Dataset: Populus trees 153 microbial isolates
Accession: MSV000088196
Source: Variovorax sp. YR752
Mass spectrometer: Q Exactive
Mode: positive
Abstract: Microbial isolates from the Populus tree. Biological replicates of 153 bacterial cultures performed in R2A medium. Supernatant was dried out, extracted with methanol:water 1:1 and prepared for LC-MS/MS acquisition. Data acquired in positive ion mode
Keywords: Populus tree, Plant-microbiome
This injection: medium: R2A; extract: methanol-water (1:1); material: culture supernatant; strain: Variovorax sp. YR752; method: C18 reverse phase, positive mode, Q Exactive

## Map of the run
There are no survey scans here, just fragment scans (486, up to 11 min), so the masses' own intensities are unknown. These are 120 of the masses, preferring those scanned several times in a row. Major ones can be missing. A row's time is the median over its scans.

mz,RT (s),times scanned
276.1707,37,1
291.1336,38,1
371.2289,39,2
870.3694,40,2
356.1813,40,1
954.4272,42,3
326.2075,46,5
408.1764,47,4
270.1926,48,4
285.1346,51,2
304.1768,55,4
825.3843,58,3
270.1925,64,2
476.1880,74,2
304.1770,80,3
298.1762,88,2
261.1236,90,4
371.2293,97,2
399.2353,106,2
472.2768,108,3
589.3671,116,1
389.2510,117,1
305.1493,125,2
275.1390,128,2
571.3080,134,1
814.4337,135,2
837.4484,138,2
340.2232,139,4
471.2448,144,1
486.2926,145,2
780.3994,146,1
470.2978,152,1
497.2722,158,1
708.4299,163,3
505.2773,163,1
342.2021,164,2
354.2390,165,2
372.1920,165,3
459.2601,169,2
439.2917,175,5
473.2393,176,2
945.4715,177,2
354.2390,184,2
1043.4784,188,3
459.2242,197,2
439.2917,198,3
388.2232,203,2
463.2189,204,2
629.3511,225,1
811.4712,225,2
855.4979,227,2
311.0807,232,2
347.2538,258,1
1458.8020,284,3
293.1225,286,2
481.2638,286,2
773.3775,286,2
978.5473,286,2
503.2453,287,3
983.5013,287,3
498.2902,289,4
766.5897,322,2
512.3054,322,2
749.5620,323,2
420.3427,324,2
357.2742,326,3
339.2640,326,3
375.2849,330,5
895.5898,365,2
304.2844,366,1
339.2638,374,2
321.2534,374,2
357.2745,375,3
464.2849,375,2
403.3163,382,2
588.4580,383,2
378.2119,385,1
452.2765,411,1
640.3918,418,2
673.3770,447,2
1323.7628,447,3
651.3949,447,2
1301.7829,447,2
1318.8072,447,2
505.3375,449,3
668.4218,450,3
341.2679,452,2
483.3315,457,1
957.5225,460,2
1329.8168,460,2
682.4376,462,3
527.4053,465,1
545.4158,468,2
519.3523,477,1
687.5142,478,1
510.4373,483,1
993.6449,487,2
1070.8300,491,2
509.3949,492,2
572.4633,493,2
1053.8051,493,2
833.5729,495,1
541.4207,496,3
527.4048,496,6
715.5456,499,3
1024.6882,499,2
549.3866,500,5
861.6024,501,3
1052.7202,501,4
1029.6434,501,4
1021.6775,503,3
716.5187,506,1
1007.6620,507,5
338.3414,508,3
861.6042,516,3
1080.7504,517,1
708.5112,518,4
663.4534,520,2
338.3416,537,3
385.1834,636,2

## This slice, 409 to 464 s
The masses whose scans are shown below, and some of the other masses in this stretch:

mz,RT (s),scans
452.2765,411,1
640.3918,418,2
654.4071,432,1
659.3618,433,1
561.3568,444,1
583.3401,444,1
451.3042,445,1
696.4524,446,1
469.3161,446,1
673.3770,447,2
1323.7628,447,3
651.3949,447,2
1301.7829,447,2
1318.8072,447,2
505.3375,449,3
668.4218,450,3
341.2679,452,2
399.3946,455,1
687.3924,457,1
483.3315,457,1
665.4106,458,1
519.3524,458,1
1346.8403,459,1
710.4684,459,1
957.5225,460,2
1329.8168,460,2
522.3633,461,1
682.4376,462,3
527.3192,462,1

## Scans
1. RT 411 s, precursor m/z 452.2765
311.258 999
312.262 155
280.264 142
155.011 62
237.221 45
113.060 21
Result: lysophosphatidylethanolamine; LPE 16:1; C21H42NO7P; [M+H]+. Double-bond position and branching are not determined.
Assigned peaks:
  155.011 C3H8O5P+
  237.221 C16H29O+
  280.264 C18H34NO+
  311.258 C19H35O3+

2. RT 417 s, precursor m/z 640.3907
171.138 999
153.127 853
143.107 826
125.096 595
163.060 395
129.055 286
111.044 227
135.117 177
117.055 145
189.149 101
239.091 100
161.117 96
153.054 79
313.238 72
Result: C30H58NO13+; most likely C30H54O13 as [M+NH4]+. No structure assigned. (p = 0.98). Class: Fatty Acyls.
Assigned peaks:
  111.044 C6H7O2+
  117.055 C5H9O3+
  125.096 C8H13O+
  129.055 C6H9O3+
  135.117 C10H15+
  143.107 C8H15O2+
  153.054 C8H9O3+
  153.127 C10H17O+
  161.117 C8H17O3+
  163.060 C6H11O5+
  171.138 C10H19O2+
  189.149 C10H21O3+
  239.091 C12H15O5+
  313.238 C18H33O4+
Structure candidates for C30H54O13 [M+NH4]+, most likely first:
  CCCCCCCC(CC(=O)OC(CCCCC)CC(=O)O)OC1OC(C)C(O)C(O)C1OC1OC(C)C(O)C(O)C1O: 18%
  CCCCCCCC(CC(=O)O)OC(=O)CC(CCCCC)OC1OC(C)C(O)C(O)C1OC1OC(C)C(O)C(O)C1O: 11%
  other: 71%

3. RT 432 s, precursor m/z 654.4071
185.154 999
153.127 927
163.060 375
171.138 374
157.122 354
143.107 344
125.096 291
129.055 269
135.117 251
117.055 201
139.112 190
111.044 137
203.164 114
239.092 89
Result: C31H60NO13+; most likely C31H56O13 as [M+NH4]+. No structure assigned. (p = 0.99).
Assigned peaks:
  111.044 C6H7O2+
  117.055 C5H9O3+
  125.096 C8H13O+
  129.055 C6H9O3+
  135.117 C10H15+
  139.112 C9H15O+
  143.107 C8H15O2+
  153.127 C10H17O+
  157.122 C9H17O2+
  163.060 C6H11O5+
  171.138 C10H19O2+
  185.154 C11H21O2+
  203.164 C11H23O3+
  239.092 C12H15O5+

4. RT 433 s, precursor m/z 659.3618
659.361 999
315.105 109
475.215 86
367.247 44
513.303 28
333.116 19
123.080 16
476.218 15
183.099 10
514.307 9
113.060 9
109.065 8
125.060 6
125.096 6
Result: Elutes with scan 3, and the two masses fit one molecule, C31H56O13, as [M+NH4]+ there and [M+Na]+ here. The ion is then C31H56NaO13+.
Assigned peaks:
  109.065 C7H9O+
  113.060 C6H9O2+
  123.080 C8H11O+
  125.060 C7H9O2+
  125.096 C8H13O+
  183.099 C8H16NaO3+
  315.105 C12H20NaO8+
  333.116 C12H22NaO9+
  367.247 C19H36NaO5+
  475.215 C20H36NaO11+
  513.303 C25H46NaO9+
  659.361 C31H56NaO13+ (precursor)

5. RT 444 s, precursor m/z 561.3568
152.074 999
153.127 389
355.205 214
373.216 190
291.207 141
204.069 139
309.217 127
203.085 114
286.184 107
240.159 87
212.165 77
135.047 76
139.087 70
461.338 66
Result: C28H53N2O7S+; most likely C28H52N2O7S as [M+H]+. No structure assigned. (p = 0.77). Class: Carboxylic acids and derivatives.
Assigned peaks:
  135.047 C5H11O2S+
  139.087 C7H11N2O+
  152.074 C5H14NO2S+
  153.127 C10H17O+
  204.069 C8H14NO3S+
  212.165 C12H22NO2+
  240.159 C13H22NO3+
  286.184 C15H28NO2S+
  291.207 C17H27N2O2+
  309.217 C17H29N2O3+
  355.205 C18H31N2O3S+
  373.216 C18H33N2O4S+
  461.338 C27H45N2O4+

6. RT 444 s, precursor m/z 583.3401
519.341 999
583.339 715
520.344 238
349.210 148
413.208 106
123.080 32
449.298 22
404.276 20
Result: Elutes with scan 5, and together they fit one molecule, C28H52N2O7S, as [M+H]+ there and [M+Na]+ here. So this ion is probably C28H52N2NaO7S+.
Assigned peaks:
  349.210 C17H30N2NaO4+
  413.208 C18H34N2NaO5S+
  519.341 C27H48N2NaO6+ (loss of CH4OS)
  583.339 C28H52N2NaO7S+ (precursor)

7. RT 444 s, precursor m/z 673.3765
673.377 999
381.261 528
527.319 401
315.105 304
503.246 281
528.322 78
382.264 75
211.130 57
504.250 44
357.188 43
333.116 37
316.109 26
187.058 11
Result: [M+Na]+ of C32H58O13; a weak lead is Rha-Rha-C10-C10, CCCCCCCC(CC(=O)O)OC(=O)CC(CCCCCCC)OC1OC(C)C(O)C(O)C1OC1OC(C)C(O)C(O)C1O or something close to it. (p = 0.67).
Assigned peaks:
  211.130 C10H20NaO3+
  315.105 C12H20NaO8+
  333.116 C12H22NaO9+
  357.188 C16H30NaO7+
  381.261 C20H38NaO5+
  503.246 C22H40NaO11+
  527.319 C26H48NaO9+
  673.377 C32H58NaO13+ (precursor)

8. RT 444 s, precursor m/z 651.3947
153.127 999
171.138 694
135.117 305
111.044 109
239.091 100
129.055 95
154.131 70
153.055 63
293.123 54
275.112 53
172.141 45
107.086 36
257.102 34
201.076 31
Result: Appears at about the same time as scan 7, and the two masses fit one molecule, C32H58O13, as [M+Na]+ there and [M+H]+ here. The ion is then C32H59O13+.
Assigned peaks:
  111.044 C6H7O2+
  129.055 C6H9O3+
  135.117 C10H15+
  153.055 C8H9O3+
  153.127 C10H17O+
  171.138 C10H19O2+
  239.091 C12H15O5+
  275.112 C12H19O7+
  293.123 C12H21O8+

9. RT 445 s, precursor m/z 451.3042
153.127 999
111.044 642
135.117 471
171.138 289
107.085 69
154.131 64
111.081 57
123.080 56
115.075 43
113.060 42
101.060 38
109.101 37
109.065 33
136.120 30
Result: Fragments with one fitting formula: 171.138 C10H19O2+, 153.127 C10H17O+, 135.117 C10H15+, 123.080 C8H11O+, 111.081 C7H11O+, 111.044 C6H7O2+, 107.085 C8H11+. Tentative formulas, best first: C26H43O6+, score 0.28.

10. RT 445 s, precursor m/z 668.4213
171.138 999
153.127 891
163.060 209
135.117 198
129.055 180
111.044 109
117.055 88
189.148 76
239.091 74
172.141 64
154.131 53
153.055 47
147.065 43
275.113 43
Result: Appears at about the same time as scan 7, and the two masses fit one molecule, C32H58O13, as [M+Na]+ there and [M+NH4]+ here. [M+NH4]+ of C32H58O13; a weak lead is Rha-Rha-C10-C10, CCCCCCCC(CC(=O)O)OC(=O)CC(CCCCCCC)OC1OC(C)C(O)C(O)C1OC1OC(C)C(O)C(O)C1O or something close to it. (p = 0.52).
Assigned peaks:
  111.044 C6H7O2+
  117.055 C5H9O3+
  129.055 C6H9O3+
  135.117 C10H15+
  147.065 C6H11O4+
  153.055 C8H9O3+
  153.127 C10H17O+
  163.060 C6H11O5+
  171.138 C10H19O2+
  189.148 C10H21O3+
  239.091 C12H15O5+
  275.113 C12H19O7+
Structure candidates for C32H58O13 [M+NH4]+, most likely first:
  Rha-Rha-C10-C10, CCCCCCCC(CC(=O)O)OC(=O)CC(CCCCCCC)OC1OC(C)C(O)C(O)C1OC1OC(C)C(O)C(O)C1O: 35%
  CCCCCCCC(CC(=O)O)OC(=O)CC(CCCCCCC)OC1OC(C)C(O)C(OC2OC(C)C(O)C(O)C2O)C1O: 9%
  other: 56%

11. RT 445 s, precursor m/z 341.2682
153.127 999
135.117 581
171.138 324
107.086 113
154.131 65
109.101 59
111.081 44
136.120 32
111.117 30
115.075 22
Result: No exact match. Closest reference: FA 13:1 ester of 3-hydroxydecanoic acid ([M+H]+ 383.3156), shifted by -42.0470 (-C3H6). Likely C20H36O4, observed as [M+H]+. Most simply C3H6 fewer (shorter chain), position undetermined. The scaffold is a hypothesis.
Assigned peaks:
  107.086 C8H11+
  109.101 C8H13+
  111.081 C7H11O+
  111.117 C8H15+
  115.075 C6H11O2+
  135.117 C10H15+
  153.127 C10H17O+
  171.138 C10H19O2+

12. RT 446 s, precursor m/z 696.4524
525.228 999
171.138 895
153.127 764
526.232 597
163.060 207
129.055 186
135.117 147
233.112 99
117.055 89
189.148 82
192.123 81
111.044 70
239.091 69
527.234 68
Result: The ion is C34H66NO13+. (p = 0.98).
Assigned peaks:
  111.044 C6H7O2+
  117.055 C5H9O3+
  129.055 C6H9O3+
  135.117 C10H15+
  153.127 C10H17O+
  163.060 C6H11O5+
  171.138 C10H19O2+
  189.148 C10H21O3+
  192.123 C8H18NO4+
  239.091 C12H15O5+

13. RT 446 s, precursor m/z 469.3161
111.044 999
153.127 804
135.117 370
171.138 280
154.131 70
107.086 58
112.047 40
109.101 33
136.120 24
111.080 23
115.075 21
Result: The ion is C26H45O7+. (p = 0.96).
Assigned peaks:
  107.086 C8H11+
  111.044 C6H7O2+
  135.117 C10H15+
  153.127 C10H17O+
  171.138 C10H19O2+

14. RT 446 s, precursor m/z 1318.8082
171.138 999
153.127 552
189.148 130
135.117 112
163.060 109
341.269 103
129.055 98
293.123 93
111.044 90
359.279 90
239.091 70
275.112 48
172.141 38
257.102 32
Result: Tentative composition C64H120NO26+. (p = 0.58).
Assigned peaks:
  111.044 C6H7O2+
  129.055 C6H9O3+
  135.117 C10H15+
  153.127 C10H17O+
  163.060 C6H11O5+
  171.138 C10H19O2+
  189.148 C10H21O3+
  239.091 C12H15O5+
  275.112 C12H19O7+
  293.123 C12H21O8+
  341.269 C20H37O4+
  359.279 C20H39O5+

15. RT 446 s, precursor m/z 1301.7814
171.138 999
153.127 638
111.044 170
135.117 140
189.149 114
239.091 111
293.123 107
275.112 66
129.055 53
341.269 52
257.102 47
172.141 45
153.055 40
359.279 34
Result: [2M+H]+ of C32H58O13; a weak lead is Rha-Rha-C10-C10, CCCCCCCC(CC(=O)O)OC(=O)CC(CCCCCCC)OC1OC(C)C(O)C(O)C1OC1OC(C)C(O)C(O)C1O or something close to it. (p = 0.56). Class: Fatty Acyls. Another ion of the same compound would help confirm this.
Assigned peaks:
  111.044 C6H7O2+
  129.055 C6H9O3+
  135.117 C10H15+
  153.055 C8H9O3+
  153.127 C10H17O+
  171.138 C10H19O2+
  189.149 C10H21O3+
  239.091 C12H15O5+
  257.102 C12H17O6+
  275.112 C12H19O7+
  293.123 C12H21O8+
  341.269 C20H37O4+

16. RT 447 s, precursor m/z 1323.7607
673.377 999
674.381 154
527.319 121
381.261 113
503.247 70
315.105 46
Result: Comes out with scan 7, and together they fit one molecule, C32H58O13, as [M+Na]+ there and [2M+Na]+ here. The ion is then C64H116NaO26+.

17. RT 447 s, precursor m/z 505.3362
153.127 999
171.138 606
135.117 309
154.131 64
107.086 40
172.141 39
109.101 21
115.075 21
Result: [M+H]+, C26H48O9, OC1C(OC(CCCCCCC)CC(=O)OC(CCCCCCC)CC(=O)O)OC(C)C(O)C1O, Rha-C10-C10 [level 2] Stereochemistry is not determined.
Assigned peaks:
  107.086 C8H11+
  109.101 C8H13+
  115.075 C6H11O2+
  135.117 C10H15+
  153.127 C10H17O+
  171.138 C10H19O2+

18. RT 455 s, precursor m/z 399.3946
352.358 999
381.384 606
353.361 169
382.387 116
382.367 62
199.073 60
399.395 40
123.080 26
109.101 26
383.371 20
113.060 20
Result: C24H51N2O2+; most likely C24H50N2O2 as [M+H]+. No structure assigned. (p = 0.99).
Assigned peaks:
  352.358 C23H46NO+ (loss of CH5NO)
  381.384 C24H49N2O+ (loss of H2O)
  382.367 C24H48NO2+ (loss of NH3)
  399.395 C24H51N2O2+ (precursor)

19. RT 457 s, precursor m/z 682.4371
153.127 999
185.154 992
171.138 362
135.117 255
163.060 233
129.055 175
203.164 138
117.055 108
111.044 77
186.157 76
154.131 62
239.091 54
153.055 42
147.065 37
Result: C33H64NO13+; most likely C33H60O13 as [M+NH4]+. No structure assigned. (p = 1.00).
Assigned peaks:
  111.044 C6H7O2+
  117.055 C5H9O3+
  129.055 C6H9O3+
  135.117 C10H15+
  153.055 C8H9O3+
  153.127 C10H17O+
  163.060 C6H11O5+
  171.138 C10H19O2+
  185.154 C11H21O2+
  203.164 C11H23O3+
  239.091 C12H15O5+

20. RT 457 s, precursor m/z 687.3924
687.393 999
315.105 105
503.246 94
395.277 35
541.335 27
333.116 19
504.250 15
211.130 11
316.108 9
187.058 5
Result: C33H60NaO13+; most likely C33H60O13 as [M+Na]+. No structure assigned. (p = 1.00).
Assigned peaks:
  187.058 C6H12NaO5+
  211.130 C10H20NaO3+
  315.105 C12H20NaO8+
  333.116 C12H22NaO9+
  395.277 C21H40NaO5+
  503.246 C22H40NaO11+
  541.335 C27H50NaO9+
  687.393 C33H60NaO13+ (precursor)
Structure candidates for C33H60O13 [M+Na]+, most likely first:
  CCCCCCCCC(CC(=O)O)OC(=O)CC(CCCCCCC)OC1OC(C)C(O)C(O)C1OC1OC(C)C(O)C(O)C1O (in silico): 14%
  CCCCCCCC(CC(=O)OC)OC(=O)CC(CCCCCCC)OC1OC(C)C(O)C(O)C1OC1OC(C)C(O)C(O)C1O (in silico): 5%
  other: 81%

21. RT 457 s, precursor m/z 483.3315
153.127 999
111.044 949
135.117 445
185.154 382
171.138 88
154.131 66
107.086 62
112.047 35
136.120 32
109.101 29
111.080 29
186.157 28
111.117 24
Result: The ion is C27H47O7+. (p = 0.98). Class: Fatty Acyls.
Assigned peaks:
  107.086 C8H11+
  111.044 C6H7O2+
  135.117 C10H15+
  153.127 C10H17O+
  171.138 C10H19O2+
  185.154 C11H21O2+

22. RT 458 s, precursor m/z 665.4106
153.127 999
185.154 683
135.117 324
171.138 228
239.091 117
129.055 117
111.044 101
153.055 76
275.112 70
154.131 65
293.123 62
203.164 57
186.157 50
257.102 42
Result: Elutes with scan 19, and together they fit one molecule, C33H60O13, as [M+NH4]+ there and [M+H]+ here. The ion is then C33H61O13+.
Assigned peaks:
  111.044 C6H7O2+
  129.055 C6H9O3+
  135.117 C10H15+
  153.055 C8H9O3+
  153.127 C10H17O+
  171.138 C10H19O2+
  185.154 C11H21O2+
  203.164 C11H23O3+
  239.091 C12H15O5+
  257.102 C12H17O6+
  275.112 C12H19O7+
  293.123 C12H21O8+

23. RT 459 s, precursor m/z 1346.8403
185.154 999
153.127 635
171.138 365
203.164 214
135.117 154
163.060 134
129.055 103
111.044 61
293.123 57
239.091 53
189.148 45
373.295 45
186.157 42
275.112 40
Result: Elutes with scan 19, and together they fit one molecule, C33H60O13, as [M+NH4]+ there and [2M+NH4]+ here. So this ion is probably C66H124NO26+.
Assigned peaks:
  111.044 C6H7O2+
  129.055 C6H9O3+
  135.117 C10H15+
  153.127 C10H17O+
  163.060 C6H11O5+
  171.138 C10H19O2+
  185.154 C11H21O2+
  189.148 C10H21O3+
  203.164 C11H23O3+
  239.091 C12H15O5+
  275.112 C12H19O7+
  293.123 C12H21O8+
  373.295 C21H41O5+

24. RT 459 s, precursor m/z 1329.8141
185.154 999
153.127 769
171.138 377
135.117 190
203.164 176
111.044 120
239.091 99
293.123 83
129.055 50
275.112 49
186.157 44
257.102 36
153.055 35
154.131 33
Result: Appears at about the same time as scan 19, and together they fit one molecule, C33H60O13, as [M+NH4]+ there and [2M+H]+ here. The ion is then C66H121O26+.
Assigned peaks:
  111.044 C6H7O2+
  129.055 C6H9O3+
  135.117 C10H15+
  153.127 C10H17O+
  171.138 C10H19O2+
  185.154 C11H21O2+
  203.164 C11H23O3+
  239.091 C12H15O5+
  275.112 C12H19O7+
  293.123 C12H21O8+

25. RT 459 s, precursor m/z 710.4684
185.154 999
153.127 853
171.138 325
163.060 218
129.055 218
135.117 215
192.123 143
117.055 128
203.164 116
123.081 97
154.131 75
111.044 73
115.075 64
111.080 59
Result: C35H68NO13+; most likely C35H64O13 as [M+NH4]+. No structure assigned. (p = 0.96).
Assigned peaks:
  111.044 C6H7O2+
  111.080 C7H11O+
  115.075 C6H11O2+
  117.055 C5H9O3+
  123.081 C8H11O+
  129.055 C6H9O3+
  135.117 C10H15+
  153.127 C10H17O+
  163.060 C6H11O5+
  171.138 C10H19O2+
  185.154 C11H21O2+
  192.123 C8H18NO4+
  203.164 C11H23O3+

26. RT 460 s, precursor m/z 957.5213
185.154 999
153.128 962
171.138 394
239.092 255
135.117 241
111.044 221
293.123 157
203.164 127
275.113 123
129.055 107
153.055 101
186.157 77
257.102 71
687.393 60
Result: Fragments with one fitting formula: 171.138 C10H19O2+, 153.128 C10H17O+, 153.055 C8H9O3+, 135.117 C10H15+, 129.055 C6H9O3+, 111.044 C6H7O2+.

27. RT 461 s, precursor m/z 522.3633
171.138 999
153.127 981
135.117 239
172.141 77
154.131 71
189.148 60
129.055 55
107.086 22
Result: Likely Rha-C10-C10, CCCCCCCC(CC(=O)O)OC(=O)CC(CCCCCCC)OC1OC(C)C(O)C(O)C1O or a close isomer (C26H48O9, [M+NH4]+). (p = 0.75).
Assigned peaks:
  129.055 C6H9O3+
  135.117 C10H15+
  153.127 C10H17O+
  171.138 C10H19O2+
  189.148 C10H21O3+

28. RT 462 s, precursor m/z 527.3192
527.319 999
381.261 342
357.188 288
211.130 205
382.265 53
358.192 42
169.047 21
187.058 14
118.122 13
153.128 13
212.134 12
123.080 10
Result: Appears at about the same time as scan 27, and together they fit one molecule, C26H48O9, as [M+NH4]+ there and [M+Na]+ here. Likely Rha-C10-C10, CCCCCCCC(CC(=O)O)OC(=O)CC(CCCCCCC)OC1OC(C)C(O)C(O)C1O or a close isomer (C26H48O9, [M+Na]+). (p = 0.81).
Assigned peaks:
  169.047 C6H10NaO4+
  187.058 C6H12NaO5+
  211.130 C10H20NaO3+
  357.188 C16H30NaO7+
  381.261 C20H38NaO5+
  527.319 C26H48NaO9+ (precursor)

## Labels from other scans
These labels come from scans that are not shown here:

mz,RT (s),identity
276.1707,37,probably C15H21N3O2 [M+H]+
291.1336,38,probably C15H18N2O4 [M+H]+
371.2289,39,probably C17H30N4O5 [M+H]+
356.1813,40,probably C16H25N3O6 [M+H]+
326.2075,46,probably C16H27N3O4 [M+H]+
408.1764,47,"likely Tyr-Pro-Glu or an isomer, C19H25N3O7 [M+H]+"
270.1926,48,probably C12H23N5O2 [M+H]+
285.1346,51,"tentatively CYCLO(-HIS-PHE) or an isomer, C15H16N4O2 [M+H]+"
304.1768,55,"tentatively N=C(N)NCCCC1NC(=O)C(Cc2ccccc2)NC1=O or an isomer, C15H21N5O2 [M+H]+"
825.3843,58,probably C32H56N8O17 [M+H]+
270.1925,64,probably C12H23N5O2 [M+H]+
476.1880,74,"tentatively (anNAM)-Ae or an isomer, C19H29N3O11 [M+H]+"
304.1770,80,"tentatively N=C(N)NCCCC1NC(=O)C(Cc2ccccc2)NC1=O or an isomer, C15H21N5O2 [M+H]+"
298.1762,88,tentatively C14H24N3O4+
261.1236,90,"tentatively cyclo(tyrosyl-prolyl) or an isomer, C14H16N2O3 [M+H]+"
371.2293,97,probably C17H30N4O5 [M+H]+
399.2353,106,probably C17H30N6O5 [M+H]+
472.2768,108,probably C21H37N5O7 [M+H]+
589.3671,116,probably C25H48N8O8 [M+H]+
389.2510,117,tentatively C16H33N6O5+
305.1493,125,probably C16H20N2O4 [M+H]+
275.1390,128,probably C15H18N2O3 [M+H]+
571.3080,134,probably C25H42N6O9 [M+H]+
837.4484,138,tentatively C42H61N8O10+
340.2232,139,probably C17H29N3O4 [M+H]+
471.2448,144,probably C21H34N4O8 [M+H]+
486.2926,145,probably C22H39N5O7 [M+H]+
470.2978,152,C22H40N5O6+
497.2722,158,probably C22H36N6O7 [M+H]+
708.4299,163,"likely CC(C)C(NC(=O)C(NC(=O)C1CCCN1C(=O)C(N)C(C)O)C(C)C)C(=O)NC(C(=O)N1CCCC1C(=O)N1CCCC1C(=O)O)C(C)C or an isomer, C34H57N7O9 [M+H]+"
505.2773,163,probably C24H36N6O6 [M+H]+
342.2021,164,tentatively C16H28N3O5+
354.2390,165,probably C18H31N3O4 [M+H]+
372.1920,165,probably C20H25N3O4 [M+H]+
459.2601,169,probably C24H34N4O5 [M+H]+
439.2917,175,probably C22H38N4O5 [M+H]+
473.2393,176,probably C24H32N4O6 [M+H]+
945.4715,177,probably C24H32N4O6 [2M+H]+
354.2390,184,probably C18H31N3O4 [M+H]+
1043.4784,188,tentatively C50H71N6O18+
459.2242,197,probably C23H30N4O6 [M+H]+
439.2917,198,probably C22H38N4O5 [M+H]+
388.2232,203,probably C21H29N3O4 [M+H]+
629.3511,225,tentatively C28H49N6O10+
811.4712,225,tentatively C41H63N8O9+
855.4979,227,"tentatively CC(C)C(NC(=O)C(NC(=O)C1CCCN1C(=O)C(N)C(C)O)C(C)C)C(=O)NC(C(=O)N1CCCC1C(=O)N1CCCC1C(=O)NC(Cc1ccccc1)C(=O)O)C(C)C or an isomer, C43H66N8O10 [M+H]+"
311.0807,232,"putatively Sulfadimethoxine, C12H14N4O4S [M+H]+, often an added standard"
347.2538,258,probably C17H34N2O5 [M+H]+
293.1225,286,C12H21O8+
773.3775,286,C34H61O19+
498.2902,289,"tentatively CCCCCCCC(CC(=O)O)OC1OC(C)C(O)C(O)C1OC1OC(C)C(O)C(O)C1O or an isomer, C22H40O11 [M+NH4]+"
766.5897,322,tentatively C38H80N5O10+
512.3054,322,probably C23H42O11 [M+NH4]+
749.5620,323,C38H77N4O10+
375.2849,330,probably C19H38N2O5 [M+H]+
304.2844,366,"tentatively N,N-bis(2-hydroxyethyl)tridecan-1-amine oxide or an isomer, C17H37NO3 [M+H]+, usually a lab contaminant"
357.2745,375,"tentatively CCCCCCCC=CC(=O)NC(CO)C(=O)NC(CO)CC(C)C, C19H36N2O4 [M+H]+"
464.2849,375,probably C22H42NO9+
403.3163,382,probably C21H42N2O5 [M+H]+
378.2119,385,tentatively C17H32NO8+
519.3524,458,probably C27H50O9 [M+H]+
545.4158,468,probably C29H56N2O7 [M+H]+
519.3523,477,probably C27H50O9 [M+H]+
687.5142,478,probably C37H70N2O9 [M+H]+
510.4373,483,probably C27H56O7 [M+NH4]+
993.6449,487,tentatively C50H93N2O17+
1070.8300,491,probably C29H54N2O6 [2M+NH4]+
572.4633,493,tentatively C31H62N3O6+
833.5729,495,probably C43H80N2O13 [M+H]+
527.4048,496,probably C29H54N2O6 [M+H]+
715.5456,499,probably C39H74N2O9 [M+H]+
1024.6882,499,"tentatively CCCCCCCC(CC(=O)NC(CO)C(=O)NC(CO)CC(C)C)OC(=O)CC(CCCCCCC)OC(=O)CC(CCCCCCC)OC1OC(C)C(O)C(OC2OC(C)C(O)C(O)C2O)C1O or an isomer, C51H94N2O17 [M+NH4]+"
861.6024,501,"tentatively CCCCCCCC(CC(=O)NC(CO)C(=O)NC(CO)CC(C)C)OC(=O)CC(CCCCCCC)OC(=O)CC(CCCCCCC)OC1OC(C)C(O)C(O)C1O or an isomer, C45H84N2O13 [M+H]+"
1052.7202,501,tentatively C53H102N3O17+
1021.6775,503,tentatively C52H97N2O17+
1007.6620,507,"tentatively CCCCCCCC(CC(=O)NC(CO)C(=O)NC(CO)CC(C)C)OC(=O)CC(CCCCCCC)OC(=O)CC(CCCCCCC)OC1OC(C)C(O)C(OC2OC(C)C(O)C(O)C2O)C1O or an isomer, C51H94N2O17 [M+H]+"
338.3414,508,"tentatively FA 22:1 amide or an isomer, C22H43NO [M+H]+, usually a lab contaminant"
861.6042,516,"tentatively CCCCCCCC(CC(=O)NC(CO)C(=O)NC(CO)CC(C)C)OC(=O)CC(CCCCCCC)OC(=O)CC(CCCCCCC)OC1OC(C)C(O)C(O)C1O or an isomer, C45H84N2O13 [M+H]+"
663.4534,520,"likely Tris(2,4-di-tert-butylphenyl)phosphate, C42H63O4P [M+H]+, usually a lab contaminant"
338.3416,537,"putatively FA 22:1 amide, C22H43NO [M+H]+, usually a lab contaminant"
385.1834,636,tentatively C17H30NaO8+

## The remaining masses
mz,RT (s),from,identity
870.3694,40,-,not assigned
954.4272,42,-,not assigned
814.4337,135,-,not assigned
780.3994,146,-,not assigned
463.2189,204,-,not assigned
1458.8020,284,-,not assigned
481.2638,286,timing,probably [M+H]+ of the molecule that gives 498.2902 (C22H40O11)
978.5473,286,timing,probably [2M+NH4]+ of the molecule that gives 498.2902 (C22H40O11)
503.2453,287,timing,probably [M+Na]+ of the molecule that gives 498.2902 (C22H40O11)
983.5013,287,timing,probably [2M+Na]+ of the molecule that gives 498.2902 (C22H40O11)
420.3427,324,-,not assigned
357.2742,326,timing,probably [M+H-H2O]+ of the molecule that gives 375.2849 (C19H38N2O5)
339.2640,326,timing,probably [M+H-2H2O]+ of the molecule that gives 375.2849 (C19H38N2O5)
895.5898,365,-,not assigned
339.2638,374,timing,probably [M+H-H2O]+ of the molecule that gives 357.2745 (tentatively CCCCCCCC=CC(=O)NC(CO)C(=O)NC(CO)CC(C)C)
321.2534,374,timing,probably [M+H-2H2O]+ of the molecule that gives 357.2745 (tentatively CCCCCCCC=CC(=O)NC(CO)C(=O)NC(CO)CC(C)C)
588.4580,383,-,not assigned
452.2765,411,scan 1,"LPE 16:1, C21H42NO7P [M+H]+"
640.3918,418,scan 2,probably C30H54O13 [M+NH4]+
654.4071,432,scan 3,probably C31H56O13 [M+NH4]+
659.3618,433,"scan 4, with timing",probably [M+Na]+ of the molecule that gives 654.4071 (C31H56O13)
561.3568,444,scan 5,probably C28H52N2O7S [M+H]+
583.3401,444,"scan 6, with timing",probably [M+Na]+ of the molecule that gives 561.3568 (C28H52N2O7S)
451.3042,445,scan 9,not assigned
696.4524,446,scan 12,C34H66NO13+
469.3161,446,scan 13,C26H45O7+
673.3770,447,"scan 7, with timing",probably [M+Na]+ of the molecule that gives 668.4218 (tentatively Rha-Rha-C10-C10 or an isomer)
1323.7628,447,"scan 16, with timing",probably [2M+Na]+ of the molecule that gives 668.4218 (tentatively Rha-Rha-C10-C10 or an isomer)
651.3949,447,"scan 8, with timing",probably [M+H]+ of the molecule that gives 668.4218 (tentatively Rha-Rha-C10-C10 or an isomer)
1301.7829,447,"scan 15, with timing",probably [2M+H]+ of the molecule that gives 668.4218 (tentatively Rha-Rha-C10-C10 or an isomer)
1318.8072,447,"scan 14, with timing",probably [2M+NH4]+ of the molecule that gives 668.4218 (tentatively Rha-Rha-C10-C10 or an isomer)
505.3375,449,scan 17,"putatively Rha-C10-C10 or an isomer, C26H48O9 [M+H]+"
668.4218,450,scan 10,"tentatively Rha-Rha-C10-C10 or an isomer, C32H58O13 [M+NH4]+"
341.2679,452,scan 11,probably C20H36O4 [M+H]+
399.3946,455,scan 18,probably C24H50N2O2 [M+H]+
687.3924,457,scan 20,probably C33H60O13 [M+Na]+
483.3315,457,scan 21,C27H47O7+
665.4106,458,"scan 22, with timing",probably [M+H]+ of the molecule that gives 682.4376 (C33H60O13)
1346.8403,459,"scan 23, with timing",probably [2M+NH4]+ of the molecule that gives 682.4376 (C33H60O13)
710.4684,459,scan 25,probably C35H64O13 [M+NH4]+
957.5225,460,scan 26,not assigned
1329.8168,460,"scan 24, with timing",probably [2M+H]+ of the molecule that gives 682.4376 (C33H60O13)
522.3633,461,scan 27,"likely Rha-C10-C10 or an isomer, C26H48O9 [M+NH4]+"
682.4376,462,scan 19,probably C33H60O13 [M+NH4]+
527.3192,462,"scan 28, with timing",probably [M+Na]+ of the molecule that gives 522.3633 (likely Rha-C10-C10 or an isomer)
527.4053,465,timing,probably [M+H-H2O]+ of the molecule that gives 545.4158 (C29H56N2O7)
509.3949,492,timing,probably [M+H-H2O]+ of the molecule that gives 527.4048 (C29H54N2O6)
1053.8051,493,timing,probably [2M+H]+ of the molecule that gives 527.4048 (C29H54N2O6)
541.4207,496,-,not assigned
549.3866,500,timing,probably [M+Na]+ of the molecule that gives 527.4048 (C29H54N2O6)
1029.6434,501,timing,probably [M+Na]+ of the molecule that gives 1024.6882 (C51H94N2O17)
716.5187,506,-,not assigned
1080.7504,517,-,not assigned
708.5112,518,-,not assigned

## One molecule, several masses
- At 289 s, 5 masses probably come from one molecule, tentatively CCCCCCCC(CC(=O)O)OC1OC(C)C(O)C(O)C1OC1OC(C)C(O)C(O)C1O or an isomer (C22H40O11): 498.2902 [M+NH4]+, 481.2638 [M+H]+, 503.2453 [M+Na]+, 983.5013 [2M+Na]+ and 978.5473 [2M+NH4]+.
- At 330 s, 3 masses probably come from one molecule, C19H38N2O5: 375.2849 [M+H]+, 357.2742 [M+H-H2O]+ and 339.2640 [M+H-2H2O]+.
- At 375 s, 3 masses probably come from one molecule, tentatively CCCCCCCC=CC(=O)NC(CO)C(=O)NC(CO)CC(C)C (C19H36N2O4): 357.2745 [M+H]+, 339.2638 [M+H-H2O]+ and 321.2534 [M+H-2H2O]+.
- At 432 s, 2 masses probably come from one molecule, C31H56O13: 654.4071 [M+NH4]+ and 659.3618 [M+Na]+.
- At 444 s, 2 masses probably come from one molecule, C28H52N2O7S: 561.3568 [M+H]+ and 583.3401 [M+Na]+.
- At 450 s, 6 masses probably come from one molecule, tentatively Rha-Rha-C10-C10 or an isomer (C32H58O13): 668.4218 [M+NH4]+, 651.3949 [M+H]+, 673.3770 [M+Na]+, 1301.7829 [2M+H]+, 1323.7628 [2M+Na]+ and 1318.8072 [2M+NH4]+.
- At 461 s, 2 masses probably come from one molecule, likely Rha-C10-C10 or an isomer (C26H48O9): 522.3633 [M+NH4]+ and 527.3192 [M+Na]+.
- At 462 s, 4 masses probably come from one molecule, C33H60O13: 682.4376 [M+NH4]+, 665.4106 [M+H]+, 1329.8168 [2M+H]+ and 1346.8403 [2M+NH4]+.
- At 468 s, 2 masses probably come from one molecule, C29H56N2O7: 545.4158 [M+H]+ and 527.4053 [M+H-H2O]+.
- At 496 s, 4 masses probably come from one molecule, C29H54N2O6: 527.4048 [M+H]+, 549.3866 [M+Na]+, 509.3949 [M+H-H2O]+ and 1053.8051 [2M+H]+.
- At 499 s, 2 masses probably come from one molecule, tentatively CCCCCCCC(CC(=O)NC(CO)C(=O)NC(CO)CC(C)C)OC(=O)CC(CCCCCCC)OC(=O)CC(CCCCCCC)OC1OC(C)C(O)C(OC2OC(C)C(O)C(O)C2O)C1O or an isomer (C51H94N2O17): 1024.6882 [M+NH4]+ and 1029.6434 [M+Na]+.